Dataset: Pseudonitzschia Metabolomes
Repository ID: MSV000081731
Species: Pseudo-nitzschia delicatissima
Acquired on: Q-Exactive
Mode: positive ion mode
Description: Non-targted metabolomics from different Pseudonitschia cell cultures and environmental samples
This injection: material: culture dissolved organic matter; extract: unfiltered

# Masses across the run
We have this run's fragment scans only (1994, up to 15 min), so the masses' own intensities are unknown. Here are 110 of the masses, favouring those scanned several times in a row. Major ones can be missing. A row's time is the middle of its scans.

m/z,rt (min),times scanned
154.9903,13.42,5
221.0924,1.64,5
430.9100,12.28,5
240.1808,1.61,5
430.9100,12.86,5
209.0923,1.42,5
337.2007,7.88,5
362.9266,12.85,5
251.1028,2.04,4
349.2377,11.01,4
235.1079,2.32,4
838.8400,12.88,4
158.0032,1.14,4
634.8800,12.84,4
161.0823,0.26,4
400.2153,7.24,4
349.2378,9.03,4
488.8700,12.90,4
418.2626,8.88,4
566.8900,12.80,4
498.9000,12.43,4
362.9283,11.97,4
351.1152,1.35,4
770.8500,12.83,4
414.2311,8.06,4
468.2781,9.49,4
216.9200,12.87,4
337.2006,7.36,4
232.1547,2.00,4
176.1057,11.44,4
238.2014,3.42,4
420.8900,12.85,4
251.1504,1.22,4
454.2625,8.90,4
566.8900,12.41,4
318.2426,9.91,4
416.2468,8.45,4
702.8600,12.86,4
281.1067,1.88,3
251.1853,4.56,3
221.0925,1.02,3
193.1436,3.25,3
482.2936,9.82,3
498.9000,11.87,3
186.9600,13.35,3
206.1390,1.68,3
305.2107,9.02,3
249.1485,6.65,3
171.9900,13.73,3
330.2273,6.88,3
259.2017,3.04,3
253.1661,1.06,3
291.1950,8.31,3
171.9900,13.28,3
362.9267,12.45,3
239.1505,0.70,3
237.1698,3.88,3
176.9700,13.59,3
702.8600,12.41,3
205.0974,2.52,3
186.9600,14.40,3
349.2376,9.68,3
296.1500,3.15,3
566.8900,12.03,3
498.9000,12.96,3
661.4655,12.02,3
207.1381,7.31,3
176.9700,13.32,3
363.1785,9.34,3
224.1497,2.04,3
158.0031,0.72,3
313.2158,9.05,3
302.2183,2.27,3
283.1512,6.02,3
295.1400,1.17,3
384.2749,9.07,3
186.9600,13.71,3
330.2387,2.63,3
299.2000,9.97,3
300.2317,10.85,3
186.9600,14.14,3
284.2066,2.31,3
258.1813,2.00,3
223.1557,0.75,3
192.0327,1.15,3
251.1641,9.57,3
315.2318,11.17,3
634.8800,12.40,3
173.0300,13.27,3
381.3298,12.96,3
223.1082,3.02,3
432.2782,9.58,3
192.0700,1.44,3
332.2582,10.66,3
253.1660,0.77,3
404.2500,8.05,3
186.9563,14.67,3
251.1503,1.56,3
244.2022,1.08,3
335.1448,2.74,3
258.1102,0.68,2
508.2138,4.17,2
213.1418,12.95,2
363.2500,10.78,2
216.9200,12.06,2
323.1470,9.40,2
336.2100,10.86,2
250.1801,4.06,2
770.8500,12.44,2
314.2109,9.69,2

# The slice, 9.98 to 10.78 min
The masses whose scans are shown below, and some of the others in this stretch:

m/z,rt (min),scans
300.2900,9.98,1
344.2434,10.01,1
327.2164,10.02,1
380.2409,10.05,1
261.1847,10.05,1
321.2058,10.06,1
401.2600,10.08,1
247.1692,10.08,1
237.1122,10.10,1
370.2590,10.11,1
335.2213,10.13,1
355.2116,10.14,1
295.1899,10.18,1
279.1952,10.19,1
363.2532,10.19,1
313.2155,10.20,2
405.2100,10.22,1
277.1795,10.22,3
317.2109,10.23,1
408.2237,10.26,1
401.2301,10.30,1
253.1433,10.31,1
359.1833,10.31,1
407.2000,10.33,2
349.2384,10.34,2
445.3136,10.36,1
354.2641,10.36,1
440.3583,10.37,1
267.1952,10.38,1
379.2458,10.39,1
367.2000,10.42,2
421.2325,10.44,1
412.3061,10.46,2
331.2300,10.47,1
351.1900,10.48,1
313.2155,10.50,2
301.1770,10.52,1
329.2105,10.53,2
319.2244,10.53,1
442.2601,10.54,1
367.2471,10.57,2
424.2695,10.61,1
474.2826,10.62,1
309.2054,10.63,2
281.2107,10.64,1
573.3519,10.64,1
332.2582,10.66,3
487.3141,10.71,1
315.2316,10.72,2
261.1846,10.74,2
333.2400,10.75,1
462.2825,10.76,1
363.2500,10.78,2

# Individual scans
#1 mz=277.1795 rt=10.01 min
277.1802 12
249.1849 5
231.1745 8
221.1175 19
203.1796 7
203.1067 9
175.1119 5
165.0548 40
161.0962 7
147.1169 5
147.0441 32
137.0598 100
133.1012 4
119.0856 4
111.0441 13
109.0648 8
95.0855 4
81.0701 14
Ion formula C17H25O3+; adduct and structure open. Estimated probability 0.99.
Annotated peaks:
81.0701 C6H9+ loss of C11H16O3
95.0855 C7H11+ loss of C10H14O3
109.0648 C7H9O+ loss of C10H16O2
111.0441 C6H7O2+ loss of C11H18O
119.0856 C9H11+ loss of C8H14O3
133.1012 C10H13+ loss of C7H12O3
137.0598 C8H9O2+ loss of C9H16O
147.0441 C9H7O2+ loss of C8H18O
147.1169 C11H15+ loss of C6H10O3
161.0962 C11H13O+ loss of C6H12O2
165.0548 C9H9O3+ loss of C8H16
175.1119 C12H15O+ loss of C5H10O2
203.1067 C13H15O2+ loss of C4H10O
203.1796 C15H23+ loss of C2H2O3
221.1175 C13H17O3+ loss of C4H8
231.1745 C16H23O+ loss of CH2O2
249.1849 C16H25O2+ loss of CO
277.1802 precursor

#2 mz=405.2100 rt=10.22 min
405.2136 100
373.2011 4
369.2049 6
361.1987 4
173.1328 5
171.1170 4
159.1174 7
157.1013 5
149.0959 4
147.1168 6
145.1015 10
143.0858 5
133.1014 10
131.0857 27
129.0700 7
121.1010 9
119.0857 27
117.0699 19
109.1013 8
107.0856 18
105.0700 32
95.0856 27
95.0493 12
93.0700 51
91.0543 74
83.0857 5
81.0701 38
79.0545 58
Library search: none. Candidate ion formulas, none certain: C23H33O4S+, score 0.80. Assuming C23H33O4S+: fragments: 369.2049 C23H29O4+, 173.1328 C13H17+, 171.1170 C13H15+, 159.1174 C12H15+, 157.1013 C12H13+, 149.0959 C10H13O+, 147.1168 C11H15+, 145.1015 C11H13+, 143.0858 C11H11+, 133.1014 C10H13+, 131.0857 C10H11+, 129.0700 C10H9+, 121.1010 C9H13+, 119.0857 C9H11+, 117.0699 C9H9+, 109.1013 C8H13+, 107.0856 C8H11+, 105.0700 C8H9+, 95.0856 C7H11+, 95.0493 C6H7O+, 93.0700 C7H9+, 91.0543 C7H7+, 83.0857 C6H11+, 81.0701 C6H9+, 79.0545 C6H7+.

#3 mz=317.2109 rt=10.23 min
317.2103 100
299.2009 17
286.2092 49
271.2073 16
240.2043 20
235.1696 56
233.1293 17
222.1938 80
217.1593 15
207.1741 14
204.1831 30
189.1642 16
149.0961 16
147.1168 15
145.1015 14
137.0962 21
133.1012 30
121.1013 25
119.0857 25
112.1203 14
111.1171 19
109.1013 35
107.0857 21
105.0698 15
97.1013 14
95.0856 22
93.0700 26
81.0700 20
Ion formula C20H29O3+; adduct and structure open. Estimated probability 1.00.
Possible structures for C20H28O3 [M+H]+ (probability):
5,6-epoxyretinoate, CC(C=CC12OC1(C)CCCC2(C)C)=CC=CC(C)=CC(=O)O, p=0.16
not listed, p=0.84
Annotated peaks:
81.0700 C6H9+
93.0700 C7H9+
95.0856 C7H11+
97.1013 C7H13+
105.0698 C8H9+
107.0857 C8H11+
109.1013 C8H13+
111.1171 C8H15+
119.0857 C9H11+ loss of C11H18O3
121.1013 C9H13+ loss of C11H16O3
133.1012 C10H13+ loss of C10H16O3
137.0962 C9H13O+ loss of C11H16O2
145.1015 C11H13+ loss of C9H16O3
147.1168 C11H15+ loss of C9H14O3
149.0961 C10H13O+ loss of C10H16O2
189.1642 C14H21+ loss of C6H8O3
207.1741 C14H23O+ loss of C6H6O2
217.1593 C15H21O+ loss of C5H8O2
235.1696 C15H23O2+ loss of C5H6O
299.2009 C20H27O2+ loss of H2O
317.2103 precursor

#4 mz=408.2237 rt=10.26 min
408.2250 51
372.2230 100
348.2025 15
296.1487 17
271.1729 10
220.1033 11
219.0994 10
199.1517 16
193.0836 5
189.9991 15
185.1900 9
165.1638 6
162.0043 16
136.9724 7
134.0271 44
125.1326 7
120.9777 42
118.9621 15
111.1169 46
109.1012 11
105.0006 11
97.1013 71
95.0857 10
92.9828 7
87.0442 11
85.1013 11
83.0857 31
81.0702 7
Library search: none. No confident formula. Losses from the precursor: C2H4O2 to 348.2025. By mass alone: 165.1638 C12H21+, 125.1326 C9H17+, 111.1169 C8H15+, 109.1012 C8H13+, 97.1013 C7H13+, 95.0857 C7H11+, 87.0442 C4H7O2+, 85.1013 C6H13+, 83.0857 C6H11+, 81.0702 C6H9+.

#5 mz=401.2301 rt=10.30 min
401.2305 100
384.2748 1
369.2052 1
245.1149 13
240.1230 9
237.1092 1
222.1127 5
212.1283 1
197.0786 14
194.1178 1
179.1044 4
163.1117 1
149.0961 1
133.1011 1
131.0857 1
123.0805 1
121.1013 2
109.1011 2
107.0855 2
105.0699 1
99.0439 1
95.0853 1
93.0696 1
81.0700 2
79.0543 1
Ion formula probably C22H34NaO5+. Estimated probability 0.63.
Annotated peaks:
79.0543 C6H7+
81.0700 C6H9+
93.0696 C7H9+
95.0853 C7H11+
99.0439 C5H7O2+
105.0699 C8H9+
107.0855 C8H11+
109.1011 C8H13+
121.1013 C9H13+
123.0805 C8H11O+
131.0857 C10H11+
133.1011 C10H13+
149.0961 C10H13O+
163.1117 C11H15O+
179.1044 C9H16NaO2+
197.0786 C8H14NaO4+
237.1092 C11H18NaO4+ loss of C11H16O
245.1149 C13H18NaO3+ loss of C9H16O2
369.2052 C21H30NaO4+ loss of CH4O
401.2305 precursor

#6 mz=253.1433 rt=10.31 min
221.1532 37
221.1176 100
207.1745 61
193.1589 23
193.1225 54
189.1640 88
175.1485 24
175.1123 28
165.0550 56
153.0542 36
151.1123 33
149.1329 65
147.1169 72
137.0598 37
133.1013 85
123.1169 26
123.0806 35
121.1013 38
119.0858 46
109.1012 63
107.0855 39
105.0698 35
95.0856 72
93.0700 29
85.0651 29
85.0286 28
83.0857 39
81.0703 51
Ion C14H21O4+, likely [M+H]+ of C14H20O4; structure open. Estimated probability 0.84.
Annotated peaks:
81.0703 C6H9+ loss of C8H12O4
83.0857 C6H11+ loss of C8H10O4
85.0286 C4H5O2+ loss of C10H16O2
85.0651 C5H9O+ loss of C9H12O3
93.0700 C7H9+ loss of C7H12O4
95.0856 C7H11+ loss of C7H10O4
105.0698 C8H9+ loss of C6H12O4
107.0855 C8H11+ loss of C6H10O4
109.1012 C8H13+ loss of C6H8O4
119.0858 C9H11+ loss of C5H10O4
121.1013 C9H13+ loss of C5H8O4
123.0806 C8H11O+ loss of C6H10O3
123.1169 C9H15+ loss of C5H6O4
133.1013 C10H13+ loss of C4H8O4
137.0598 C8H9O2+ loss of C6H12O2
147.1169 C11H15+ loss of C3H6O4
149.1329 C11H17+ loss of C3H4O4
151.1123 C10H15O+ loss of C4H6O3
153.0542 C8H9O3+ loss of C6H12O
165.0550 C9H9O3+ loss of C5H12O
175.1123 C12H15O+ loss of C2H6O3
175.1485 C13H19+ loss of CH2O4
193.1225 C12H17O2+ loss of C2H4O2
221.1176 C13H17O3+ loss of CH4O

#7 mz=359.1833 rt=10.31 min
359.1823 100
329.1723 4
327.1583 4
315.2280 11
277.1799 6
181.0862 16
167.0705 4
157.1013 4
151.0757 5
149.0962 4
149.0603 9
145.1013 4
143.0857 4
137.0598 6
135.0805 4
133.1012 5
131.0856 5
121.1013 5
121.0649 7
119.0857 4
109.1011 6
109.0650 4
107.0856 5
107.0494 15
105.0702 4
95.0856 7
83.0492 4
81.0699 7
Ion formula probably C19H28NaO5+. Estimated probability 0.60.
Annotated peaks:
81.0699 C6H9+
83.0492 C5H7O+
95.0856 C7H11+
105.0702 C8H9+
107.0494 C7H7O+
107.0856 C8H11+
109.0650 C7H9O+
109.1011 C8H13+
119.0857 C9H11+
121.0649 C8H9O+
121.1013 C9H13+
131.0856 C10H11+
133.1012 C10H13+
135.0805 C9H11O+
137.0598 C8H9O2+
143.0857 C11H11+
145.1013 C11H13+
149.0603 C9H9O2+
149.0962 C10H13O+
151.0757 C9H11O2+
157.1013 C12H13+
167.0705 C9H11O3+ loss of C10H17NaO2
181.0862 C10H13O3+ loss of C9H15NaO2
277.1799 C17H25O3+ loss of C2H3NaO2
327.1583 C18H24NaO4+ loss of CH4O
329.1723 C18H26NaO4+ loss of CH2O
359.1823 precursor

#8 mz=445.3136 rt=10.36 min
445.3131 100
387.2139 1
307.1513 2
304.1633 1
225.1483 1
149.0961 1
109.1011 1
Ion formula C22H46NaO7+; adduct and structure open. This ion alone may not settle the call.

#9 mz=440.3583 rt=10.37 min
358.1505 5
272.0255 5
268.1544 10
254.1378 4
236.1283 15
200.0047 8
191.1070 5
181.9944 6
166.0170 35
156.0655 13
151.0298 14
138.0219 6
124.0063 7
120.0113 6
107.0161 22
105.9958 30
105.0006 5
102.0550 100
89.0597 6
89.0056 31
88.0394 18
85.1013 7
Ion formula probably C22H50NO7+. A better scan would help confirm this.

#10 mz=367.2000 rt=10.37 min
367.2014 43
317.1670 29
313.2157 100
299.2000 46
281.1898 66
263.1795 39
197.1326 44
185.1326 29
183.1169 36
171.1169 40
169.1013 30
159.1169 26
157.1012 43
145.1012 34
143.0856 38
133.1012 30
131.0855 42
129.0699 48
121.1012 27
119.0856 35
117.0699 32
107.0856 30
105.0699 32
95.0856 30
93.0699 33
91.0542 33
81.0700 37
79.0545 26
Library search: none. No confident formula. By mass alone: 171.1169 C13H15+, 169.1013 C13H13+, 159.1169 C12H15+, 157.1012 C12H13+, 145.1012 C11H13+, 143.0856 C11H11+, 133.1012 C10H13+, 131.0855 C10H11+, 129.0699 C10H9+, 121.1012 C9H13+, 119.0856 C9H11+, 117.0699 C9H9+, 107.0856 C8H11+, 105.0699 C8H9+, 95.0856 C7H11+, 93.0699 C7H9+, 91.0542 C7H7+, 81.0700 C6H9+, 79.0545 C6H7+. Commonly read as 91.0542 (benzyl or tropylium), though other structures fit.

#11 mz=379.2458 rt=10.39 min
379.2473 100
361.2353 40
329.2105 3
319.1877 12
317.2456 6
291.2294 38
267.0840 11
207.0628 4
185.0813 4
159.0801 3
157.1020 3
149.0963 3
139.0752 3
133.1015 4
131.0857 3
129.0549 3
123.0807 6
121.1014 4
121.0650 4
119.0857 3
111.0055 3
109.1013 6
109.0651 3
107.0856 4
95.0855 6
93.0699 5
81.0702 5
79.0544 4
Ion formula probably C20H36NaO5+. Estimated probability 0.87.
Annotated peaks:
79.0544 C6H7+
81.0702 C6H9+
93.0699 C7H9+
95.0855 C7H11+
107.0856 C8H11+
109.0651 C7H9O+
109.1013 C8H13+
111.0055 C3H4NaO3+
119.0857 C9H11+
121.0650 C8H9O+
121.1014 C9H13+
123.0807 C8H11O+
129.0549 C6H9O3+
131.0857 C10H11+
133.1015 C10H13+
139.0752 C8H11O2+
149.0963 C10H13O+
157.1020 C12H13+
159.0801 C11H11O+
185.0813 C9H13O4+ loss of C11H23NaO
207.0628 C9H12NaO4+ loss of C11H24O
291.2294 C17H32NaO2+ loss of C3H4O3
317.2456 C19H34NaO2+ loss of CH2O3
319.1877 C17H28NaO4+ loss of C3H8O
361.2353 C20H34NaO4+ loss of H2O
379.2473 precursor

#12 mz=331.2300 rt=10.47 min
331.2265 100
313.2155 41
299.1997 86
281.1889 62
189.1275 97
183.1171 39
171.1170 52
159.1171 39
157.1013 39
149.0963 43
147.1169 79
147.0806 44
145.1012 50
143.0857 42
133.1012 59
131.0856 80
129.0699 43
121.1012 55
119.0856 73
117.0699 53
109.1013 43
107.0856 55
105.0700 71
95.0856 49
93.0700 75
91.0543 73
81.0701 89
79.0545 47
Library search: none. No confident formula. By mass alone: 131.0856 C10H11+, 129.0699 C10H9+, 121.1012 C9H13+, 119.0856 C9H11+, 117.0699 C9H9+, 109.1013 C8H13+, 107.0856 C8H11+, 105.0700 C8H9+, 95.0856 C7H11+, 93.0700 C7H9+, 91.0543 C7H7+, 81.0701 C6H9+, 79.0545 C6H7+. Commonly read as 91.0543 (benzyl or tropylium), though other structures fit.

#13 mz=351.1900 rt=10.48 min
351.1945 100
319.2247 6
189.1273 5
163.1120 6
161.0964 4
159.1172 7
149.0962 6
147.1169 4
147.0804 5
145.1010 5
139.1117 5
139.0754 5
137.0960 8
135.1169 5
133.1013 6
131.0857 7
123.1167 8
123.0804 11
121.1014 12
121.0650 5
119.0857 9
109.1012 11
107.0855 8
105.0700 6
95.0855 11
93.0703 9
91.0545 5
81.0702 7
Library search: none. Candidate ion formulas, none certain: C18H27N2O5+, score 0.11. By mass alone: 163.1120 C11H15O+, 159.1172 C12H15+, 149.0962 C10H13O+, 147.1169 C11H15+, 145.1010 C11H13+, 139.1117 C9H15O+, 135.1169 C10H15+, 133.1013 C10H13+, 131.0857 C10H11+, 123.1167 C9H15+, 123.0804 C8H11O+, 121.1014 C9H13+, 121.0650 C8H9O+, 119.0857 C9H11+, 109.1012 C8H13+, 107.0855 C8H11+, 105.0700 C8H9+, 95.0855 C7H11+, 93.0703 C7H9+, 91.0545 C7H7+, 81.0702 C6H9+. Commonly read as 91.0545 (benzyl or tropylium), though other structures fit.

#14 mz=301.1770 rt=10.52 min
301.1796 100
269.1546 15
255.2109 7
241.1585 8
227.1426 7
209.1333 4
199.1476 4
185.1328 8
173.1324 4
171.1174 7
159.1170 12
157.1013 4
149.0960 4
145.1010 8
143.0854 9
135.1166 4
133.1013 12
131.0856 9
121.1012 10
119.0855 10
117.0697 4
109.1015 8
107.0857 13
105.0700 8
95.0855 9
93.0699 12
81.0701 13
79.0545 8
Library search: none. No confident formula. By mass alone: 173.1324 C13H17+, 159.1170 C12H15+, 145.1010 C11H13+, 135.1166 C10H15+, 133.1013 C10H13+, 131.0856 C10H11+, 121.1012 C9H13+, 119.0855 C9H11+, 117.0697 C9H9+, 109.1015 C8H13+, 107.0857 C8H11+, 105.0700 C8H9+, 95.0855 C7H11+, 93.0699 C7H9+, 81.0701 C6H9+, 79.0545 C6H7+.

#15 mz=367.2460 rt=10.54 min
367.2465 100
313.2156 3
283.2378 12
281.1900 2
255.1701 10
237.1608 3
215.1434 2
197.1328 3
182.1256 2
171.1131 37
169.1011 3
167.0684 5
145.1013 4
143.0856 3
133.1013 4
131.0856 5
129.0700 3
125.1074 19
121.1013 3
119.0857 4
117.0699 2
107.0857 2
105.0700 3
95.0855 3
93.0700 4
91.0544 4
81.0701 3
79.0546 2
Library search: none. Candidate ion formulas, none certain: C17H31N6O3+, score 0.09. By mass alone: 169.1011 C13H13+, 145.1013 C11H13+, 143.0856 C11H11+, 133.1013 C10H13+, 131.0856 C10H11+, 129.0700 C10H9+, 125.1074 C7H13N2+, 121.1013 C9H13+, 119.0857 C9H11+, 117.0699 C9H9+, 107.0857 C8H11+, 105.0700 C8H9+, 95.0855 C7H11+, 93.0700 C7H9+, 91.0544 C7H7+, 81.0701 C6H9+, 79.0546 C6H7+.

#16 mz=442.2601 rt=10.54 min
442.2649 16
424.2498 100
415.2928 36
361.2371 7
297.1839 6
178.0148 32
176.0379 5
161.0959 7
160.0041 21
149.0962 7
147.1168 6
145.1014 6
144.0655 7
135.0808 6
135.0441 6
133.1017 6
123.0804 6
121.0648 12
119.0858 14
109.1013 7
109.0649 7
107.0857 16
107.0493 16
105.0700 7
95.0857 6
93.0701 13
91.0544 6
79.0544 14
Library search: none. No confident formula. Losses from the precursor: H2O to 424.2498. By mass alone: 149.0962 C10H13O+, 147.1168 C11H15+, 145.1014 C11H13+, 144.0655 C6H10NO3+, 135.0808 C9H11O+, 133.1017 C10H13+, 123.0804 C8H11O+, 121.0648 C8H9O+, 119.0858 C9H11+, 109.1013 C8H13+, 109.0649 C7H9O+, 107.0857 C8H11+, 107.0493 C7H7O+, 105.0700 C8H9+, 95.0857 C7H11+, 93.0701 C7H9+, 91.0544 C7H7+, 79.0544 C6H7+.

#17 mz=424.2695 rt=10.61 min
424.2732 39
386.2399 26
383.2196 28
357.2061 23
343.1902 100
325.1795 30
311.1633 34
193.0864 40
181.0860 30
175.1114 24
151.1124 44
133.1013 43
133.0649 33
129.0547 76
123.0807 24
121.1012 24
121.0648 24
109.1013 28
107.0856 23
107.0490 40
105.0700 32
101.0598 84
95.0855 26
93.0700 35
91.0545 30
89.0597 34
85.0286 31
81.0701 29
Ion formula probably C23H38NO6+. Estimated probability 0.77.
Annotated peaks:
81.0701 C6H9+
85.0286 C4H5O2+
91.0545 C7H7+
93.0700 C7H9+
95.0855 C7H11+
101.0598 C5H9O2+
105.0700 C8H9+
107.0490 C7H7O+
107.0856 C8H11+
109.1013 C8H13+
121.0648 C8H9O+
121.1012 C9H13+
123.0807 C8H11O+
129.0547 C6H9O3+
133.0649 C9H9O+
133.1013 C10H13+
151.1124 C10H15O+
175.1114 C12H15O+
181.0860 C10H13O3+
193.0864 C11H13O3+
311.1633 C20H23O3+
325.1795 C21H25O3+
343.1902 C21H27O4+
357.2061 C22H29O4+
424.2732 precursor

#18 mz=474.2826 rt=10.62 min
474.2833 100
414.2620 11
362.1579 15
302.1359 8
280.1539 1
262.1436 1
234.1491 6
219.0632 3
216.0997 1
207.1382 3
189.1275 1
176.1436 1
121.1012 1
Ion C25H41NNaO6+, likely [M+Na]+ of C25H41NO6; structure open. Estimated probability 0.88.
Annotated peaks:
121.1012 C9H13+
176.1436 C12H18N+
189.1275 C13H17O+
207.1382 C13H19O2+
216.0997 C11H15NNaO2+
219.0632 C10H12NaO4+
234.1491 C14H20NO2+
262.1436 C15H20NO3+
280.1539 C15H22NO4+ loss of C10H19NaO2
302.1359 C15H21NNaO4+ loss of C10H20O2
362.1579 C17H25NNaO6+ loss of C8H16
414.2620 C23H37NNaO4+ loss of C2H4O2
474.2833 precursor

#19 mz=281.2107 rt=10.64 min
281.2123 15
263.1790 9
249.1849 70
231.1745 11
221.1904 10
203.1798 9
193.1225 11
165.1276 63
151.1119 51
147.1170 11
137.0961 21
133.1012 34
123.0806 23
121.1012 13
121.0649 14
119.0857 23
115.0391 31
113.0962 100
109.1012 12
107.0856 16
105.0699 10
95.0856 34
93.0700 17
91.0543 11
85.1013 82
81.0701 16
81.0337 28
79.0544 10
Ion C17H29O3+, likely [M+H]+ of C17H28O3; structure open. Estimated probability 0.85. Class: Fatty Acyls.
Annotated peaks:
79.0544 C6H7+
81.0337 C5H5O+
81.0701 C6H9+
85.1013 C6H13+ loss of C11H16O3
91.0543 C7H7+ loss of C10H22O3
93.0700 C7H9+ loss of C10H20O3
95.0856 C7H11+ loss of C10H18O3
105.0699 C8H9+ loss of C9H20O3
107.0856 C8H11+ loss of C9H18O3
109.1012 C8H13+ loss of C9H16O3
113.0962 C7H13O+ loss of C10H16O2
115.0391 C5H7O3+ loss of C12H22
119.0857 C9H11+ loss of C8H18O3
121.0649 C8H9O+ loss of C9H20O2
121.1012 C9H13+ loss of C8H16O3
123.0806 C8H11O+ loss of C9H18O2
133.1012 C10H13+ loss of C7H16O3
137.0961 C9H13O+ loss of C8H16O2
147.1170 C11H15+ loss of C6H14O3
151.1119 C10H15O+ loss of C7H14O2
165.1276 C11H17O+ loss of C6H12O2
193.1225 C12H17O2+ loss of C5H12O
203.1798 C15H23+ loss of C2H6O3
221.1904 C15H25O+ loss of C2H4O2
231.1745 C16H23O+
249.1849 C16H25O2+ loss of CH4O
281.2123 precursor

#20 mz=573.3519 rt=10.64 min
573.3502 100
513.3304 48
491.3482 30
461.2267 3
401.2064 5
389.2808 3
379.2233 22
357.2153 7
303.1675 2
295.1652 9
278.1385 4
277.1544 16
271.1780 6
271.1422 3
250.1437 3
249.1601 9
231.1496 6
Ion formula probably C30H50N2NaO7+. Estimated probability 0.51.
Annotated peaks:
231.1496 C14H19N2O+
249.1601 C14H21N2O2+
250.1437 C14H20NO3+
271.1422 C14H20N2NaO2+
271.1780 C15H24N2NaO+
277.1544 C15H21N2O3+
278.1385 C15H20NO4+
295.1652 C15H23N2O4+
303.1675 C15H24N2NaO3+
357.2153 C19H30N2NaO3+
401.2064 C20H30N2NaO5+ loss of C10H20O2
461.2267 C22H34N2NaO7+ loss of C8H16
513.3304 C28H46N2NaO5+ loss of C2H4O2
573.3502 precursor

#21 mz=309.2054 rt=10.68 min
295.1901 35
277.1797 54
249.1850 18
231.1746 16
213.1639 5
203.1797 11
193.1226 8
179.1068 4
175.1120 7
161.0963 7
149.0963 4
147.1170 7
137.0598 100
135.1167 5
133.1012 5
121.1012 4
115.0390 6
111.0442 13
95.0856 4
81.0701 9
Ion C18H29O4+, likely [M+H]+ of C18H28O4; structure open. Estimated probability 0.80.
Annotated peaks:
81.0701 C6H9+
95.0856 C7H11+
111.0442 C6H7O2+ loss of C12H22O2
115.0390 C5H7O3+ loss of C13H22O
121.1012 C9H13+ loss of C9H16O4
133.1012 C10H13+ loss of C8H16O4
135.1167 C10H15+ loss of C8H14O4
137.0598 C8H9O2+ loss of C10H20O2
147.1170 C11H15+ loss of C7H14O4
149.0963 C10H13O+ loss of C8H16O3
161.0963 C11H13O+ loss of C7H16O3
175.1120 C12H15O+ loss of C6H14O3
179.1068 C11H15O2+ loss of C7H14O2
193.1226 C12H17O2+ loss of C6H12O2
203.1797 C15H23+ loss of C3H6O4
213.1639 C16H21+
231.1746 C16H23O+ loss of C2H6O3
249.1850 C16H25O2+ loss of C2H4O2
277.1797 C17H25O3+ loss of CH4O
295.1901 C17H27O4+ loss of CH2

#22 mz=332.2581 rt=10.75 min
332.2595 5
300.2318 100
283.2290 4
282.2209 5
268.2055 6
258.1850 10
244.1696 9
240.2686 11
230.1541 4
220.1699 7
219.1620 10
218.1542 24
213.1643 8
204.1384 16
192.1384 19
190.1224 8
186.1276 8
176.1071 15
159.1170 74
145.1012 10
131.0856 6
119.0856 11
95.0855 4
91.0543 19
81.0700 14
Ion C21H34NO2+, likely [M+H]+ of C21H33NO2; structure open. Estimated probability 0.88.
Annotated peaks:
81.0700 C6H9+
91.0543 C7H7+
95.0855 C7H11+
119.0856 C9H11+
131.0856 C10H11+
145.1012 C11H13+ loss of C10H21NO2
159.1170 C12H15+ loss of C9H19NO2
176.1071 C11H14NO+ loss of C10H20O
186.1276 C13H16N+ loss of C8H18O2
190.1224 C12H16NO+ loss of C9H18O
192.1384 C12H18NO+ loss of C9H16O
204.1384 C13H18NO+ loss of C8H16O
213.1643 C16H21+ loss of C5H13NO2
218.1542 C14H20NO+ loss of C7H14O
219.1620 C14H21NO+•
220.1699 C14H22NO+ loss of C7H12O
230.1541 C15H20NO+ loss of C6H14O
244.1696 C16H22NO+ loss of C5H12O
258.1850 C17H24NO+ loss of C4H10O
268.2055 C19H26N+
282.2209 C20H28N+
300.2318 C20H30NO+ loss of CH4O
332.2595 precursor

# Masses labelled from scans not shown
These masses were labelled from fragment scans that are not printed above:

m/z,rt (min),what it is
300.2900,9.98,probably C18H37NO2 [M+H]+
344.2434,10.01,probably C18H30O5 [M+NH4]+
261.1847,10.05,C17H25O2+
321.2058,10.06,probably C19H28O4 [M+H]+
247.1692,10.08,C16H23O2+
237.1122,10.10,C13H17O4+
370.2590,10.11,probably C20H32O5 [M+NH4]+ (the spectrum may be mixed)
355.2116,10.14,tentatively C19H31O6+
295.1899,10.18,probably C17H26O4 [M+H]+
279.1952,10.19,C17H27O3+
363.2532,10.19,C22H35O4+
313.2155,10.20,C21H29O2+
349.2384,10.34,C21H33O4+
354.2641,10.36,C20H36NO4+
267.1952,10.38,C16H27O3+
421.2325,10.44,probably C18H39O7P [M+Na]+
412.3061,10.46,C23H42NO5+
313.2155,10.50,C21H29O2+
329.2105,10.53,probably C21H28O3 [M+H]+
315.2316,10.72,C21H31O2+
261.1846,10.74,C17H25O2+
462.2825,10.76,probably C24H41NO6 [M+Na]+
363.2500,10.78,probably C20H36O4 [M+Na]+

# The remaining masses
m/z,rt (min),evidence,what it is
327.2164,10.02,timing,probably [M+H]+ of the molecule that gives 344.2434 (C18H30O5)
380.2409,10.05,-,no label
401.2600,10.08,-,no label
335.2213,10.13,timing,probably [M+H-H2O]+ of the molecule that gives 370.2590 (C20H32O5)
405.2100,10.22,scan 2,no label
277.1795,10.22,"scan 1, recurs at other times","C17H25O3+ (perhaps background, or a peak's tail)"
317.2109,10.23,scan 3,C20H29O3+
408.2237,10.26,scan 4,no label
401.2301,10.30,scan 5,tentatively C22H34NaO5+
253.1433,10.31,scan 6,probably C14H20O4 [M+H]+
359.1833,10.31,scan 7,tentatively C19H28NaO5+
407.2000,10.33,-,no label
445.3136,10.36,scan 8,probably C22H46NaO7+
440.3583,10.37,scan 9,tentatively C22H50NO7+
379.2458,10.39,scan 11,tentatively C20H36NaO5+
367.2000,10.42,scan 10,no label
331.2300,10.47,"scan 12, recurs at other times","no label (perhaps background, or a peak's tail)"
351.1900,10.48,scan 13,no label
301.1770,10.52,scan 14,no label
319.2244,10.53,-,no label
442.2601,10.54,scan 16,no label
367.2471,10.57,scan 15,no label
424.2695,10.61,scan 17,tentatively C23H38NO6+
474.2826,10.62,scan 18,probably C25H41NO6 [M+Na]+
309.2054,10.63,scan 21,probably C18H28O4 [M+H]+
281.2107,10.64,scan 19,probably C17H28O3 [M+H]+
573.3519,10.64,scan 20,tentatively C30H50N2NaO7+
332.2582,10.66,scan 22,probably C21H33NO2 [M+H]+
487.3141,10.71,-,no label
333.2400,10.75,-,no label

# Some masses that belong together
- At 10.01 min, 2 masses probably come from one molecule, C18H30O5: 344.2434 [M+NH4]+ and 327.2164 [M+H]+.
- At 10.11 min, 2 masses probably come from one molecule, C20H32O5: 370.2590 [M+NH4]+ and 335.2213 [M+H-H2O]+.